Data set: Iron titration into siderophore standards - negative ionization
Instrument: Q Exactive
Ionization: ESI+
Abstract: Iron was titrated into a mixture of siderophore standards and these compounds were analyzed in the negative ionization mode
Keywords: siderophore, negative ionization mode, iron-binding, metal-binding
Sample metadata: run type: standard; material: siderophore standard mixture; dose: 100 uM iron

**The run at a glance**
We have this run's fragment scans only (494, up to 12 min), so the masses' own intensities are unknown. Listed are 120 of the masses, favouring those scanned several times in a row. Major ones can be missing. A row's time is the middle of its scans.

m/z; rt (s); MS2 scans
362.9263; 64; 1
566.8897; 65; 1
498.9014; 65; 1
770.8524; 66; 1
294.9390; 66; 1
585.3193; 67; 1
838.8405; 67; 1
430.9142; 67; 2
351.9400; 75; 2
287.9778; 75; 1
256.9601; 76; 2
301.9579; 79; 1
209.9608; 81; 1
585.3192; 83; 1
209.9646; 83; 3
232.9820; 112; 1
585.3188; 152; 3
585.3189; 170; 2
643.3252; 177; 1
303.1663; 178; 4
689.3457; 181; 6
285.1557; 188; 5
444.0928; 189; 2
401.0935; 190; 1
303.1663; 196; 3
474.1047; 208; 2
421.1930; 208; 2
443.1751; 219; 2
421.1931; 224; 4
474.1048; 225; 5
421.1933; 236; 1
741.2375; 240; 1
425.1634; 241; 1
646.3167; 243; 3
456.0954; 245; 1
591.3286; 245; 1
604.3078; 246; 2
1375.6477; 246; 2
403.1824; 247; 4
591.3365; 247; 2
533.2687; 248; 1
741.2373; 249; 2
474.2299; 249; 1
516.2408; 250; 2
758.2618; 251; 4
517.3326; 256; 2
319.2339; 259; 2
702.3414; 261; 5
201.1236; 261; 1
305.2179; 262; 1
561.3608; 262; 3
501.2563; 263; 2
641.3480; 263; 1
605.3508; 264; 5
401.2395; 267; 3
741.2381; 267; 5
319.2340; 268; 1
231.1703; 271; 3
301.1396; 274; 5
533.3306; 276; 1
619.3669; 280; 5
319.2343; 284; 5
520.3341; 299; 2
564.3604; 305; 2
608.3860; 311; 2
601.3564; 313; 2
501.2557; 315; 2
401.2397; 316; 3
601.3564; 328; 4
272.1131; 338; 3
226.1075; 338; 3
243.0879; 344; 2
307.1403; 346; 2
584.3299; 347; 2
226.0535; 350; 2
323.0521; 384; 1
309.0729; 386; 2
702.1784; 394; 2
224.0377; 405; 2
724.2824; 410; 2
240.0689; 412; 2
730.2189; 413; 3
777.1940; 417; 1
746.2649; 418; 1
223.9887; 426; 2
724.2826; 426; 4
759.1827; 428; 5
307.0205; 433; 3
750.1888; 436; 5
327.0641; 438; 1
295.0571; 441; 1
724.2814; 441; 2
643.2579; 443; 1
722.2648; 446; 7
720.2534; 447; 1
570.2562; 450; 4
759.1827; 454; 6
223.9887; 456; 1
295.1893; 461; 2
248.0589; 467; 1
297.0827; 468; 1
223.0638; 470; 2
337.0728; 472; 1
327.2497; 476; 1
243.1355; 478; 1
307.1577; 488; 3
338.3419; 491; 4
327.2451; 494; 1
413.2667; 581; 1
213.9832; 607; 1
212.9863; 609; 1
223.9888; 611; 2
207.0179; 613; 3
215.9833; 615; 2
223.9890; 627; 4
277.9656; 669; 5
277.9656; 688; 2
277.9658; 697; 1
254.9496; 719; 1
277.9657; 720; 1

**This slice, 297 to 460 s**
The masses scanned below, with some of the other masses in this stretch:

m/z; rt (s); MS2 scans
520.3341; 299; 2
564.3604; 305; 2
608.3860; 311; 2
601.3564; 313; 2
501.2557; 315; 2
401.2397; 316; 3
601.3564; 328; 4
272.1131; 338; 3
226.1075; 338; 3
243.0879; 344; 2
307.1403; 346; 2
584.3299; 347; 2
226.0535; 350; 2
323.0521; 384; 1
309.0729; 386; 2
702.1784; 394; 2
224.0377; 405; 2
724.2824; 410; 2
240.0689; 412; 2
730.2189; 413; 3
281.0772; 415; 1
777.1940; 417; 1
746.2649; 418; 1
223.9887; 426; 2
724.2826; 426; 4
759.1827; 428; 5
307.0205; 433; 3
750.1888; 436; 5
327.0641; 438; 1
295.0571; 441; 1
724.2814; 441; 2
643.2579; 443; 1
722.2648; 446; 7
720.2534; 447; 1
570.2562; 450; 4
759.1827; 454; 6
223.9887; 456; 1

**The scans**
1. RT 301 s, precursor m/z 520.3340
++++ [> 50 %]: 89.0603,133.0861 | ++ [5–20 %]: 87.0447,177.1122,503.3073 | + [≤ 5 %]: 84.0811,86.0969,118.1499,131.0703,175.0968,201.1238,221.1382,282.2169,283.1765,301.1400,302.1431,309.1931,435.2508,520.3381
C22H46O12, seen as [M+NH4]+. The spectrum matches undecaethylene glycol, OCCOCCOCCOCCOCCOCCOCCOCCOCCOCCOCCO (MSI level 2). (Organic oxygen compounds / Organooxygen compounds).
Assigned peaks:
  m/z 87.0447 C4H7O2+
  m/z 89.0603 C4H9O2+
  m/z 131.0703 C6H11O3+
  m/z 133.0861 C6H13O3+
  m/z 175.0968 C8H15O4+
  m/z 177.1122 C8H17O4+
  m/z 221.1382 C10H21O5+
  m/z 503.3073 C22H47O12+ loss of NH3
  m/z 520.3381 C22H50NO12+ (precursor)

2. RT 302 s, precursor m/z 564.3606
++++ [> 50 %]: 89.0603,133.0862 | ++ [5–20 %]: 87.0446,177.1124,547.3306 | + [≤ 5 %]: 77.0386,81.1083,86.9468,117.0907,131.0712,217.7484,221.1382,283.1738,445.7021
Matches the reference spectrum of dodecaethylene glycol. Formula C24H50O13, ion [M+NH4]+, structure OCCOCCOCCOCCOCCOCCOCCOCCOCCOCCOCCOCCO. Compound class: Organooxygen compounds.
Assigned peaks:
  m/z 87.0446 C4H7O2+
  m/z 89.0603 C4H9O2+
  m/z 117.0907 C6H13O2+
  m/z 131.0712 C6H11O3+
  m/z 133.0862 C6H13O3+
  m/z 177.1124 C8H17O4+
  m/z 221.1382 C10H21O5+

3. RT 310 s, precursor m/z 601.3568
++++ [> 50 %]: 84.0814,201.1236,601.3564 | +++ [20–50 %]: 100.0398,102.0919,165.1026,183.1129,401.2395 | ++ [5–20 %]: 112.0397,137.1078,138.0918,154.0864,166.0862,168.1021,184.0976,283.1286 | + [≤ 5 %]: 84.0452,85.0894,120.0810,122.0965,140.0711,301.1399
Level 2: deferrioxamine E | C27H48N6O9 | [M+H]+ | O=C1CCC(=O)N(O)CCCCCNC(=O)CCC(=O)N(O)CCCCCNC(=O)CCC(=O)N(O)CCCCCN1. Belongs to Phenylpropanoids and polyketides / Macrolactams.
Assigned peaks:
  m/z 84.0452 C4H6NO+
  m/z 84.0814 C5H10N+
  m/z 100.0398 C4H6NO2+
  m/z 102.0919 C5H12NO+
  m/z 112.0397 C5H6NO2+
  m/z 120.0810 C8H10N+
  m/z 122.0965 C8H12N+
  m/z 137.1078 C8H13N2+
  m/z 138.0918 C8H12NO+
  m/z 140.0711 C7H10NO2+
  m/z 154.0864 C8H12NO2+
  m/z 165.1026 C9H13N2O+
  m/z 166.0862 C9H12NO2+
  m/z 168.1021 C9H14NO2+
  m/z 183.1129 C9H15N2O2+
  m/z 184.0976 C9H14NO3+
  m/z 201.1236 C9H17N2O3+
  m/z 283.1286 C13H19N2O5+
  m/z 301.1399 C13H21N2O6+
  m/z 401.2395 C18H33N4O6+
  m/z 601.3564 C27H49N6O9+ (precursor)

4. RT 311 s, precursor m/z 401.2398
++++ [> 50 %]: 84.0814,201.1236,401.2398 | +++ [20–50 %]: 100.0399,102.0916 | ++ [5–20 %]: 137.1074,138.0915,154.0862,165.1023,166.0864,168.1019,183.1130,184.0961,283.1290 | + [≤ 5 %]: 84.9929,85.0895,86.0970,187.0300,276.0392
Composition C18H33N4O6+; not identified further. Estimated probability 1.00. Class: Macrolactams.
Assigned peaks:
  m/z 84.0814 C5H10N+
  m/z 86.0970 C5H12N+
  m/z 100.0399 C4H6NO2+
  m/z 102.0916 C5H12NO+
  m/z 137.1074 C8H13N2+
  m/z 138.0915 C8H12NO+
  m/z 154.0862 C8H12NO2+
  m/z 165.1023 C9H13N2O+
  m/z 166.0864 C9H12NO2+
  m/z 168.1019 C9H14NO2+
  m/z 183.1130 C9H15N2O2+
  m/z 201.1236 C9H17N2O3+
  m/z 283.1290 C13H19N2O5+
  m/z 401.2398 C18H33N4O6+ (precursor)

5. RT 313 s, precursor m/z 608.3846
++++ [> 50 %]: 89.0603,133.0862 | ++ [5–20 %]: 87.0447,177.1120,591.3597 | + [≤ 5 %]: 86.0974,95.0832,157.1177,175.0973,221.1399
HO-PEG13-OH, OCCOCCOCCOCCOCCOCCOCCOCCOCCOCCOCCOCCOCCO; C26H54O14, [M+NH4]+. No standard was run. Estimated probability 0.97. Class: Organooxygen compounds.
Chance of each structure for C26H54O14 [M+NH4]+:
  HO-PEG13-OH, OCCOCCOCCOCCOCCOCCOCCOCCOCCOCCOCCOCCOCCO (97%)
  not listed (3%)
Assigned peaks:
  m/z 87.0447 C4H7O2+
  m/z 89.0603 C4H9O2+
  m/z 133.0862 C6H13O3+
  m/z 177.1120 C8H17O4+
  m/z 591.3597 C26H55O14+ loss of NH3

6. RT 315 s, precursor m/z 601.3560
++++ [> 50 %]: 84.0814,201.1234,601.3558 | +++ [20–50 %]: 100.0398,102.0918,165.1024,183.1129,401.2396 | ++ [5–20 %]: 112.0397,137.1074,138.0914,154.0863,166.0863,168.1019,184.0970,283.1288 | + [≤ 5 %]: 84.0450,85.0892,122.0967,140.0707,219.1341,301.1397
[M+H]+, C27H48N6O9, O=C1CCC(=O)N(O)CCCCCNC(=O)CCC(=O)N(O)CCCCCNC(=O)CCC(=O)N(O)CCCCCN1, deferrioxamine E [level 2]. (Phenylpropanoids and polyketides / Macrolactams).
Assigned peaks:
  m/z 84.0450 C4H6NO+
  m/z 84.0814 C5H10N+
  m/z 100.0398 C4H6NO2+
  m/z 102.0918 C5H12NO+
  m/z 112.0397 C5H6NO2+
  m/z 122.0967 C8H12N+
  m/z 137.1074 C8H13N2+
  m/z 138.0914 C8H12NO+
  m/z 140.0707 C7H10NO2+
  m/z 154.0863 C8H12NO2+
  m/z 165.1024 C9H13N2O+
  m/z 166.0863 C9H12NO2+
  m/z 168.1019 C9H14NO2+
  m/z 183.1129 C9H15N2O2+
  m/z 184.0970 C9H14NO3+
  m/z 201.1234 C9H17N2O3+
  m/z 219.1341 C9H19N2O4+
  m/z 283.1288 C13H19N2O5+
  m/z 301.1397 C13H21N2O6+
  m/z 401.2396 C18H33N4O6+
  m/z 601.3558 C27H49N6O9+ (precursor)

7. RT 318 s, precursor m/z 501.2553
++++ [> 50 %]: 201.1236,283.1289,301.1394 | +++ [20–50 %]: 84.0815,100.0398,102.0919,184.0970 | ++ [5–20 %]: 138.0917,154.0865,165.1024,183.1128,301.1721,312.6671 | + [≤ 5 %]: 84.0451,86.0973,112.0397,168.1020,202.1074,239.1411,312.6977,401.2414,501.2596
C22H37N4O9+; most likely C22H36N4O9 as [M+H]+. No structure assigned. Estimated probability 0.91.
Chance of each structure for C22H36N4O9 [M+H]+:
  O=C1CCC(=O)OC(=O)CCC(=O)N(O)CCCCCNC(=O)CCC(=O)N(O)CCCCCN1 (in silico) (16%)
  not listed (84%)
Assigned peaks:
  m/z 84.0451 C4H6NO+
  m/z 84.0815 C5H10N+
  m/z 100.0398 C4H6NO2+
  m/z 102.0919 C5H12NO+
  m/z 138.0917 C8H12NO+
  m/z 154.0865 C8H12NO2+
  m/z 165.1024 C9H13N2O+
  m/z 183.1128 C9H15N2O2+
  m/z 184.0970 C9H14NO3+
  m/z 201.1236 C9H17N2O3+
  m/z 202.1074 C9H16NO4+
  m/z 283.1289 C13H19N2O5+
  m/z 301.1394 C13H21N2O6+
  m/z 301.1721 C9H25N4O7+
  m/z 501.2596 C22H37N4O9+ (precursor)

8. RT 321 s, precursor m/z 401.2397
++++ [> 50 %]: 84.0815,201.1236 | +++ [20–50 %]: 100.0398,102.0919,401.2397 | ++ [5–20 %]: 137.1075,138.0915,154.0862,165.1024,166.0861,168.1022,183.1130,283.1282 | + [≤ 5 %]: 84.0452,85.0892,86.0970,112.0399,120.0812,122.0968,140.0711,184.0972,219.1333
Composition C18H33N4O6+; not identified further. Estimated probability 1.00. Class: Macrolactams.
Assigned peaks:
  m/z 84.0815 C5H10N+
  m/z 100.0398 C4H6NO2+
  m/z 102.0919 C5H12NO+
  m/z 137.1075 C8H13N2+
  m/z 138.0915 C8H12NO+
  m/z 154.0862 C8H12NO2+
  m/z 165.1024 C9H13N2O+
  m/z 166.0861 C9H12NO2+
  m/z 168.1022 C9H14NO2+
  m/z 183.1130 C9H15N2O2+
  m/z 201.1236 C9H17N2O3+
  m/z 401.2397 C18H33N4O6+ (precursor)

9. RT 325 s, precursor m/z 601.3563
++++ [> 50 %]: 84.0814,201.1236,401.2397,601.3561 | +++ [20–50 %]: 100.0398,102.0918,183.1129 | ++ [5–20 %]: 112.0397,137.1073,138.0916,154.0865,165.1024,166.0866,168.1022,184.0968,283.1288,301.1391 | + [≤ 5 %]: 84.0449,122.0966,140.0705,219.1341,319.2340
C27H48N6O9, seen as [M+H]+. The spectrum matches deferrioxamine E, O=C1CCC(=O)N(O)CCCCCNC(=O)CCC(=O)N(O)CCCCCNC(=O)CCC(=O)N(O)CCCCCN1 (MSI level 2). Belongs to Phenylpropanoids and polyketides / Macrolactams.
Assigned peaks:
  m/z 84.0449 C4H6NO+
  m/z 84.0814 C5H10N+
  m/z 100.0398 C4H6NO2+
  m/z 102.0918 C5H12NO+
  m/z 112.0397 C5H6NO2+
  m/z 122.0966 C8H12N+
  m/z 137.1073 C8H13N2+
  m/z 138.0916 C8H12NO+
  m/z 140.0705 C7H10NO2+
  m/z 154.0865 C8H12NO2+
  m/z 165.1024 C9H13N2O+
  m/z 166.0866 C9H12NO2+
  m/z 168.1022 C9H14NO2+
  m/z 183.1129 C9H15N2O2+
  m/z 184.0968 C9H14NO3+
  m/z 201.1236 C9H17N2O3+
  m/z 219.1341 C9H19N2O4+
  m/z 283.1288 C13H19N2O5+
  m/z 301.1391 C13H21N2O6+
  m/z 319.2340 C14H31N4O4+
  m/z 401.2397 C18H33N4O6+
  m/z 601.3561 C27H49N6O9+ (precursor)

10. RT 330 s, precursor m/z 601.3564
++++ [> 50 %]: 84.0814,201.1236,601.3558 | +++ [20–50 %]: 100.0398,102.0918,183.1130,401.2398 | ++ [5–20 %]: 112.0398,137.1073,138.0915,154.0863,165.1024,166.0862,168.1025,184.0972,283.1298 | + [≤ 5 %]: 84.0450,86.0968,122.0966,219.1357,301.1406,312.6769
[M+H]+, C27H48N6O9, O=C1CCC(=O)N(O)CCCCCNC(=O)CCC(=O)N(O)CCCCCNC(=O)CCC(=O)N(O)CCCCCN1, deferrioxamine E [level 2]. Belongs to Phenylpropanoids and polyketides > Macrolactams.
Assigned peaks:
  m/z 84.0450 C4H6NO+
  m/z 84.0814 C5H10N+
  m/z 86.0968 C5H12N+
  m/z 100.0398 C4H6NO2+
  m/z 102.0918 C5H12NO+
  m/z 112.0398 C5H6NO2+
  m/z 122.0966 C8H12N+
  m/z 137.1073 C8H13N2+
  m/z 138.0915 C8H12NO+
  m/z 154.0863 C8H12NO2+
  m/z 165.1024 C9H13N2O+
  m/z 166.0862 C9H12NO2+
  m/z 168.1025 C9H14NO2+
  m/z 183.1130 C9H15N2O2+
  m/z 184.0972 C9H14NO3+
  m/z 201.1236 C9H17N2O3+
  m/z 219.1357 C10H15N6+
  m/z 401.2398 C18H33N4O6+
  m/z 601.3558 C27H49N6O9+ (precursor)

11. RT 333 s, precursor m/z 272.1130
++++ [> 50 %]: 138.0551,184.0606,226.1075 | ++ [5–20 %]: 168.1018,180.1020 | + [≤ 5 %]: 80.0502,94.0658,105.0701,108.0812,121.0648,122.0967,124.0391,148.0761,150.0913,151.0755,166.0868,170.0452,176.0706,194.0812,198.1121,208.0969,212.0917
C12H18NO6+; most likely C12H17NO6 as [M+H]+. No structure assigned. Estimated probability 0.95. Class: Carboxylic acids and derivatives.
Assigned peaks:
  m/z 138.0551 C7H8NO2+
  m/z 150.0913 C9H12NO+
  m/z 168.1018 C9H14NO2+
  m/z 180.1020 C10H14NO2+ loss of C2H4O4
  m/z 184.0606 C8H10NO4+ loss of C4H8O2
  m/z 208.0969 C11H14NO3+ loss of CH2O2 + H2O
  m/z 226.1075 C11H16NO4+ loss of CH2O2

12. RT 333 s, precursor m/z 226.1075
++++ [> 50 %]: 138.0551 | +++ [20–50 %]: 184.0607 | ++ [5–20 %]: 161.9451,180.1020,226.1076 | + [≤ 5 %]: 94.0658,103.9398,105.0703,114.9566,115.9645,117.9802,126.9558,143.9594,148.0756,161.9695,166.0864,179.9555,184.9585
C11H16NO4+; most likely C11H15NO4 as [M+H]+. No structure assigned. Estimated probability 0.97.
Assigned peaks:
  m/z 94.0658 C6H8N+
  m/z 138.0551 C7H8NO2+ loss of C4H8O2
  m/z 180.1020 C10H14NO2+ loss of CH2O2
  m/z 184.0607 C8H10NO4+ loss of C3H6
  m/z 226.1076 C11H16NO4+ (precursor)

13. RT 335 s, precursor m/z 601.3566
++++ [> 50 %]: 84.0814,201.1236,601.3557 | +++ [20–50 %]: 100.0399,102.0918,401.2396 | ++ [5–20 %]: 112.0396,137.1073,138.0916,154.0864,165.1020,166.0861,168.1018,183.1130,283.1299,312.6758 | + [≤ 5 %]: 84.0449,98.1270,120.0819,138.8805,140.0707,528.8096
C27H48N6O9, seen as [M+H]+. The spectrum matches deferrioxamine E, O=C1CCC(=O)N(O)CCCCCNC(=O)CCC(=O)N(O)CCCCCNC(=O)CCC(=O)N(O)CCCCCN1 (MSI level 2). A positional isomer or stereoisomer could give the same spectrum. Class: Phenylpropanoids and polyketides > Macrolactams.
Assigned peaks:
  m/z 84.0449 C4H6NO+
  m/z 84.0814 C5H10N+
  m/z 100.0399 C4H6NO2+
  m/z 102.0918 C5H12NO+
  m/z 112.0396 C5H6NO2+
  m/z 120.0819 C8H10N+
  m/z 137.1073 C8H13N2+
  m/z 138.0916 C8H12NO+
  m/z 140.0707 C7H10NO2+
  m/z 154.0864 C8H12NO2+
  m/z 165.1020 C9H13N2O+
  m/z 166.0861 C9H12NO2+
  m/z 168.1018 C9H14NO2+
  m/z 183.1130 C9H15N2O2+
  m/z 201.1236 C9H17N2O3+
  m/z 401.2396 C18H33N4O6+
  m/z 601.3557 C27H49N6O9+ (precursor)

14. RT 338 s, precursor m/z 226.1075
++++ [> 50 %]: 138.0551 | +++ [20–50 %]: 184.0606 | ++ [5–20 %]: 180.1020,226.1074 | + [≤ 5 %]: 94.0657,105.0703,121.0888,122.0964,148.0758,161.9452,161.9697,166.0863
Composition C11H16NO4+; not identified further. Estimated probability 1.00.
Assigned peaks:
  m/z 94.0657 C6H8N+
  m/z 138.0551 C7H8NO2+ loss of C4H8O2
  m/z 180.1020 C10H14NO2+ loss of CH2O2
  m/z 184.0606 C8H10NO4+ loss of C3H6
  m/z 226.1074 C11H16NO4+ (precursor)

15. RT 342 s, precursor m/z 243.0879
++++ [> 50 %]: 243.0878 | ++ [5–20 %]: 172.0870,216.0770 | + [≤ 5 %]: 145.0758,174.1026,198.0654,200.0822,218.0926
Composition C12H11N4O2+; not identified further. Estimated probability 1.00. Class: Pteridines and derivatives. May be an in-source fragment.
Assigned peaks:
  m/z 145.0758 C9H9N2+ loss of C3H2N2O2
  m/z 172.0870 C10H10N3+ loss of C2HNO2
  m/z 200.0822 C11H10N3O+ loss of HNCO
  m/z 216.0770 C11H10N3O2+ loss of HCN
  m/z 243.0878 C12H11N4O2+ (precursor)

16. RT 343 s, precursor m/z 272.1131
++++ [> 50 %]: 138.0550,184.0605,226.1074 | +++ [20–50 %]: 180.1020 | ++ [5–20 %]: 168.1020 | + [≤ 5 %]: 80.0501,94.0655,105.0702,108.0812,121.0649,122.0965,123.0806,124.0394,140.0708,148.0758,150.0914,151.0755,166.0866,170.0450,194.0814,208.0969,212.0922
C12H18NO6+; most likely C12H17NO6 as [M+H]+. No structure assigned. Estimated probability 0.95. Class: Carboxylic acids and derivatives.
Assigned peaks:
  m/z 138.0550 C7H8NO2+
  m/z 150.0914 C9H12NO+
  m/z 168.1020 C9H14NO2+
  m/z 180.1020 C10H14NO2+ loss of C2H4O4
  m/z 184.0605 C8H10NO4+ loss of C4H8O2
  m/z 208.0969 C11H14NO3+ loss of CH2O2 + H2O
  m/z 226.1074 C11H16NO4+ loss of CH2O2

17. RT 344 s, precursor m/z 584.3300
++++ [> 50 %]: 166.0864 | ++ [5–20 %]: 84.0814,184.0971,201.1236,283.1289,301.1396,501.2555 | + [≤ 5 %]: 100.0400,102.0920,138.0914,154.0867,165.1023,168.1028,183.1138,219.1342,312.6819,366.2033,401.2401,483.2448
Composition C27H46N5O9+; not identified further. Estimated probability 0.97.
Assigned peaks:
  m/z 84.0814 C5H10N+
  m/z 138.0914 C8H12NO+
  m/z 166.0864 C9H12NO2+
  m/z 184.0971 C9H14NO3+
  m/z 201.1236 C9H17N2O3+
  m/z 283.1289 C13H19N2O5+
  m/z 301.1396 C13H21N2O6+
  m/z 501.2555 C22H37N4O9+ loss of C5H9N

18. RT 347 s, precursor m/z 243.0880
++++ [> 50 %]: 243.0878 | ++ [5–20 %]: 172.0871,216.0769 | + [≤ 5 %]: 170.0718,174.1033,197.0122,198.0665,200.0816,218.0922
Composition C12H11N4O2+; not identified further. Estimated probability 1.00. Class: Pteridines and derivatives. May be an in-source fragment.
Assigned peaks:
  m/z 172.0871 C10H10N3+ loss of C2HNO2
  m/z 198.0665 C11H8N3O+ loss of CH3NO
  m/z 200.0816 C11H10N3O+ loss of HNCO
  m/z 216.0769 C11H10N3O2+ loss of HCN
  m/z 243.0878 C12H11N4O2+ (precursor)

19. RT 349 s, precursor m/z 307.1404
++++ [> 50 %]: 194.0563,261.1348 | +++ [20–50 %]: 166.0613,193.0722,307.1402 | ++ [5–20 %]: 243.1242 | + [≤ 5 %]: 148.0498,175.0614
C14H19N4O4+; most likely C14H18N4O4 as [M+H]+. No structure assigned. Estimated probability 0.97. Class: Carboxylic acids and derivatives.
Chance of each structure for C14H18N4O4 [M+H]+:
  CCC(C)C(NC(=O)c1cc(C)c2c(=O)[nH][nH]c2n1)C(=O)O (in silico) (14%)
  not listed (86%)
Assigned peaks:
  m/z 166.0613 C7H8N3O2+
  m/z 193.0722 C8H9N4O2+
  m/z 194.0563 C8H8N3O3+
  m/z 243.1242 C13H15N4O+ loss of CH2O2 + H2O
  m/z 261.1348 C13H17N4O2+ loss of CH2O2
  m/z 307.1402 C14H19N4O4+ (precursor)

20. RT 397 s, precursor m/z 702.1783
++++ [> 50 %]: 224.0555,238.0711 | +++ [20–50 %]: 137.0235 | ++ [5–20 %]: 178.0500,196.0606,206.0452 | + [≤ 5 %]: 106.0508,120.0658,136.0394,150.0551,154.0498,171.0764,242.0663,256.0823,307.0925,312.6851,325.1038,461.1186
Composition C31H32N3O16+; not identified further. Estimated probability 0.97. Class: Benzene and substituted derivatives.
Assigned peaks:
  m/z 137.0235 C7H5O3+
  m/z 150.0551 C8H8NO2+
  m/z 178.0500 C9H8NO3+
  m/z 196.0606 C9H10NO4+
  m/z 206.0452 C10H8NO4+
  m/z 224.0555 C10H10NO5+
  m/z 238.0711 C11H12NO5+
  m/z 242.0663 C10H12NO6+

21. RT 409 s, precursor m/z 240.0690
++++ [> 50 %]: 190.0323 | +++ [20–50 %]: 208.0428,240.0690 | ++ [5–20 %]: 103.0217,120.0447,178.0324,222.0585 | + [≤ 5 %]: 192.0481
C11H14NO3S+; most likely C11H13NO3S as [M+H]+. No structure assigned. Estimated probability 0.97.
Chance of each structure for C11H13NO3S [M+H]+:
  COC(O)C1CSC(c2ccccc2O)=N1 (in silico) (9%)
  COCC1(O)CSC(c2ccccc2O)=N1 (in silico) (4%)
  COC1(CO)CSC(c2ccccc2O)=N1 (in silico) (3%)
  COC1SC(c2ccccc2O)=NC1CO (in silico) (3%)
  not listed (81%)
Assigned peaks:
  m/z 103.0217 C4H7OS+
  m/z 120.0447 C7H6NO+
  m/z 178.0324 C9H8NOS+ loss of C2H6O2
  m/z 190.0323 C10H8NOS+
  m/z 208.0428 C10H10NO2S+ loss of CH4O
  m/z 222.0585 C11H12NO2S+ loss of H2O
  m/z 240.0690 C11H14NO3S+ (precursor)

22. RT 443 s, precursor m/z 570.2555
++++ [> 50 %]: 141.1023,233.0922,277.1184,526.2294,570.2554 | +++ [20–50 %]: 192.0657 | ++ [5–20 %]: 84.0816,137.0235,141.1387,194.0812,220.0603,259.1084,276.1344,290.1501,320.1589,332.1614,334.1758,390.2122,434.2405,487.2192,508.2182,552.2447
Composition C28H36N5O8+; not identified further. Estimated probability 0.92.
Assigned peaks:
  m/z 84.0816 C5H10N+
  m/z 137.0235 C7H5O3+
  m/z 141.1023 C7H13N2O+
  m/z 141.1387 C8H17N2+
  m/z 192.0657 C10H10NO3+
  m/z 194.0812 C10H12NO3+
  m/z 220.0603 C11H10NO4+
  m/z 233.0922 C12H13N2O3+
  m/z 259.1084 C14H15N2O3+
  m/z 276.1344 C14H18N3O3+
  m/z 277.1184 C14H17N2O4+
  m/z 290.1501 C15H20N3O3+
  m/z 332.1614 C17H22N3O4+
  m/z 334.1758 C17H24N3O4+
  m/z 434.2405 C21H32N5O5+
  m/z 487.2192 C24H31N4O7+ loss of C4H5NO
  m/z 508.2182 C26H30N5O6+ loss of C2H6O2
  m/z 526.2294 C26H32N5O7+ loss of C2H4O
  m/z 552.2447 C28H34N5O7+ loss of H2O
  m/z 570.2554 C28H36N5O8+ (precursor)

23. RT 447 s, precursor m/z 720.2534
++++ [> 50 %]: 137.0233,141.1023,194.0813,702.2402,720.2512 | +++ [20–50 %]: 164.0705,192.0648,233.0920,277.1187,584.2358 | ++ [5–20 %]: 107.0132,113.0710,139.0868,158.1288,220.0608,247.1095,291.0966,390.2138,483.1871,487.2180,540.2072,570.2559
Formula C33H37ClF3N7O6 ([M+H]+), rings plus double bonds: 17. No structure assigned.
Assigned peaks:
  m/z 113.0710 C5H9N2O+
  m/z 139.0868 C7H11N2O+
  m/z 141.1023 C7H13N2O+
  m/z 158.1288 C7H16N3O+
  m/z 702.2402 C33H36ClF3N7O5+ loss of H2O
  m/z 720.2512 C33H38ClF3N7O6+ (precursor)

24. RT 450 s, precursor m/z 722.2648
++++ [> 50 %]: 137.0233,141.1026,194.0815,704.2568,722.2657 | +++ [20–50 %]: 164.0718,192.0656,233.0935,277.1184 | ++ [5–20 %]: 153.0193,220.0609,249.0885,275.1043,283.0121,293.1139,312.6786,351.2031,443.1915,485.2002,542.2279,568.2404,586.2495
Formula only (level 4): C37H33F2N9O5, [M+H]+.
Assigned peaks:
  m/z 137.0233 C7H5O3+
  m/z 141.1026 C7H13N2O+
  m/z 192.0656 C10H10NO3+
  m/z 194.0815 C10H12NO3+
  m/z 233.0935 C9H14FN2O4+
  m/z 443.1915 C31H24FN2+
  m/z 704.2568 C37H32F2N9O4+ loss of H2O
  m/z 722.2657 C37H34F2N9O5+ (precursor)

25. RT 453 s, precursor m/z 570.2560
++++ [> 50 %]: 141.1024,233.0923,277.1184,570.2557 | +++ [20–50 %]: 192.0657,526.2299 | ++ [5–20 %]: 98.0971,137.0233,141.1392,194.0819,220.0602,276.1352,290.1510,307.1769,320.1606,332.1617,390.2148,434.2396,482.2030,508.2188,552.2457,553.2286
Composition C28H36N5O8+; not identified further. Estimated probability 0.92.
Assigned peaks:
  m/z 98.0971 C6H12N+
  m/z 137.0233 C7H5O3+
  m/z 141.1024 C7H13N2O+
  m/z 141.1392 C8H17N2+
  m/z 192.0657 C10H10NO3+
  m/z 194.0819 C10H12NO3+
  m/z 220.0602 C11H10NO4+
  m/z 233.0923 C12H13N2O3+
  m/z 276.1352 C14H18N3O3+
  m/z 277.1184 C14H17N2O4+
  m/z 290.1510 C15H20N3O3+
  m/z 307.1769 C15H23N4O3+
  m/z 320.1606 C16H22N3O4+
  m/z 332.1617 C17H22N3O4+
  m/z 390.2148 C19H28N5O4+
  m/z 434.2396 C21H32N5O5+
  m/z 482.2030 C24H28N5O6+ loss of C4H8O2
  m/z 508.2188 C26H30N5O6+ loss of C2H6O2
  m/z 526.2299 C26H32N5O7+ loss of C2H4O
  m/z 552.2457 C28H34N5O7+ loss of H2O
  m/z 553.2286 C28H33N4O8+ loss of NH3
  m/z 570.2557 C28H36N5O8+ (precursor)

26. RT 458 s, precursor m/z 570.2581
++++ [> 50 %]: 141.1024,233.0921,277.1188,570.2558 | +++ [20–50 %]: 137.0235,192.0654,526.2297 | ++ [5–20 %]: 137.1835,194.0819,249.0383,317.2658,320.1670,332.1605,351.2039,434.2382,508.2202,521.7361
Composition C28H36N5O8+; not identified further. Estimated probability 0.92.
Assigned peaks:
  m/z 137.0235 C7H5O3+
  m/z 141.1024 C7H13N2O+
  m/z 192.0654 C10H10NO3+
  m/z 194.0819 C10H12NO3+
  m/z 233.0921 C12H13N2O3+
  m/z 277.1188 C14H17N2O4+
  m/z 332.1605 C17H22N3O4+
  m/z 351.2039 C17H27N4O4+
  m/z 508.2202 C26H30N5O6+ loss of C2H6O2
  m/z 526.2297 C26H32N5O7+ loss of C2H4O
  m/z 570.2558 C28H36N5O8+ (precursor)

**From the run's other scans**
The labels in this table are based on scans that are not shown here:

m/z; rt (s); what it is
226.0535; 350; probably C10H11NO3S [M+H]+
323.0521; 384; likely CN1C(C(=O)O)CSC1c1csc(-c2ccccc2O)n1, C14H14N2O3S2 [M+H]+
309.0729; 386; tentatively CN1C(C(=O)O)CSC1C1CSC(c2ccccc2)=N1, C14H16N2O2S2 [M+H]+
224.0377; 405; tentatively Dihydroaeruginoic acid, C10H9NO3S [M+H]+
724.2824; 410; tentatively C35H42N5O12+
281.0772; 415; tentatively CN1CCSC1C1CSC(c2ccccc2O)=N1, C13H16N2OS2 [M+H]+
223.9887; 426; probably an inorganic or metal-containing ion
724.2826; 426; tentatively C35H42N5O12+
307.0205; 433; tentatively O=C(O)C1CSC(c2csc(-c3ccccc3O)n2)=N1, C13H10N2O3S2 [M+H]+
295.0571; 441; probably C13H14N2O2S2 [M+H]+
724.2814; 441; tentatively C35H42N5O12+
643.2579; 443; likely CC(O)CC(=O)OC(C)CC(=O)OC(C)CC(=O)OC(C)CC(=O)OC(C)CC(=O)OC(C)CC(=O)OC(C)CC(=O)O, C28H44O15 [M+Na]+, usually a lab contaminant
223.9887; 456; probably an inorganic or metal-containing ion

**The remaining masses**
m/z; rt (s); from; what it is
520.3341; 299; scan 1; putatively undecaethylene glycol, C22H46O12 [M+NH4]+, usually a lab contaminant
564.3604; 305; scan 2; putatively dodecaethylene glycol, C24H50O13 [M+NH4]+, usually a lab contaminant
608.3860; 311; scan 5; HO-PEG13-OH, C26H54O14 [M+NH4]+, usually a lab contaminant
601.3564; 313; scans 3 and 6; putatively deferrioxamine E, C27H48N6O9 [M+H]+
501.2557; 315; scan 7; probably C22H36N4O9 [M+H]+
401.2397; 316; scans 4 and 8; C18H33N4O6+
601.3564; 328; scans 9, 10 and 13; putatively deferrioxamine E, C27H48N6O9 [M+H]+
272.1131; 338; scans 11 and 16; probably C12H17NO6 [M+H]+
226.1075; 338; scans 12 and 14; probably C11H15NO4 [M+H]+
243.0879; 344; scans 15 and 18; C12H11N4O2+
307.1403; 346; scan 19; probably C14H18N4O4 [M+H]+
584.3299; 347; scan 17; C27H46N5O9+
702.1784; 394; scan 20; C31H32N3O16+
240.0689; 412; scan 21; probably C11H13NO3S [M+H]+
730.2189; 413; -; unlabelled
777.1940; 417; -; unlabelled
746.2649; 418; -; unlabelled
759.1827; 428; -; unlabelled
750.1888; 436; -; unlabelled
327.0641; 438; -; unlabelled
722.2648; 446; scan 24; probably C37H33F2N9O5 [M+H]+
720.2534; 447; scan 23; probably C33H37ClF3N7O6 [M+H]+
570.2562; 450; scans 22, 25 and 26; C28H36N5O8+
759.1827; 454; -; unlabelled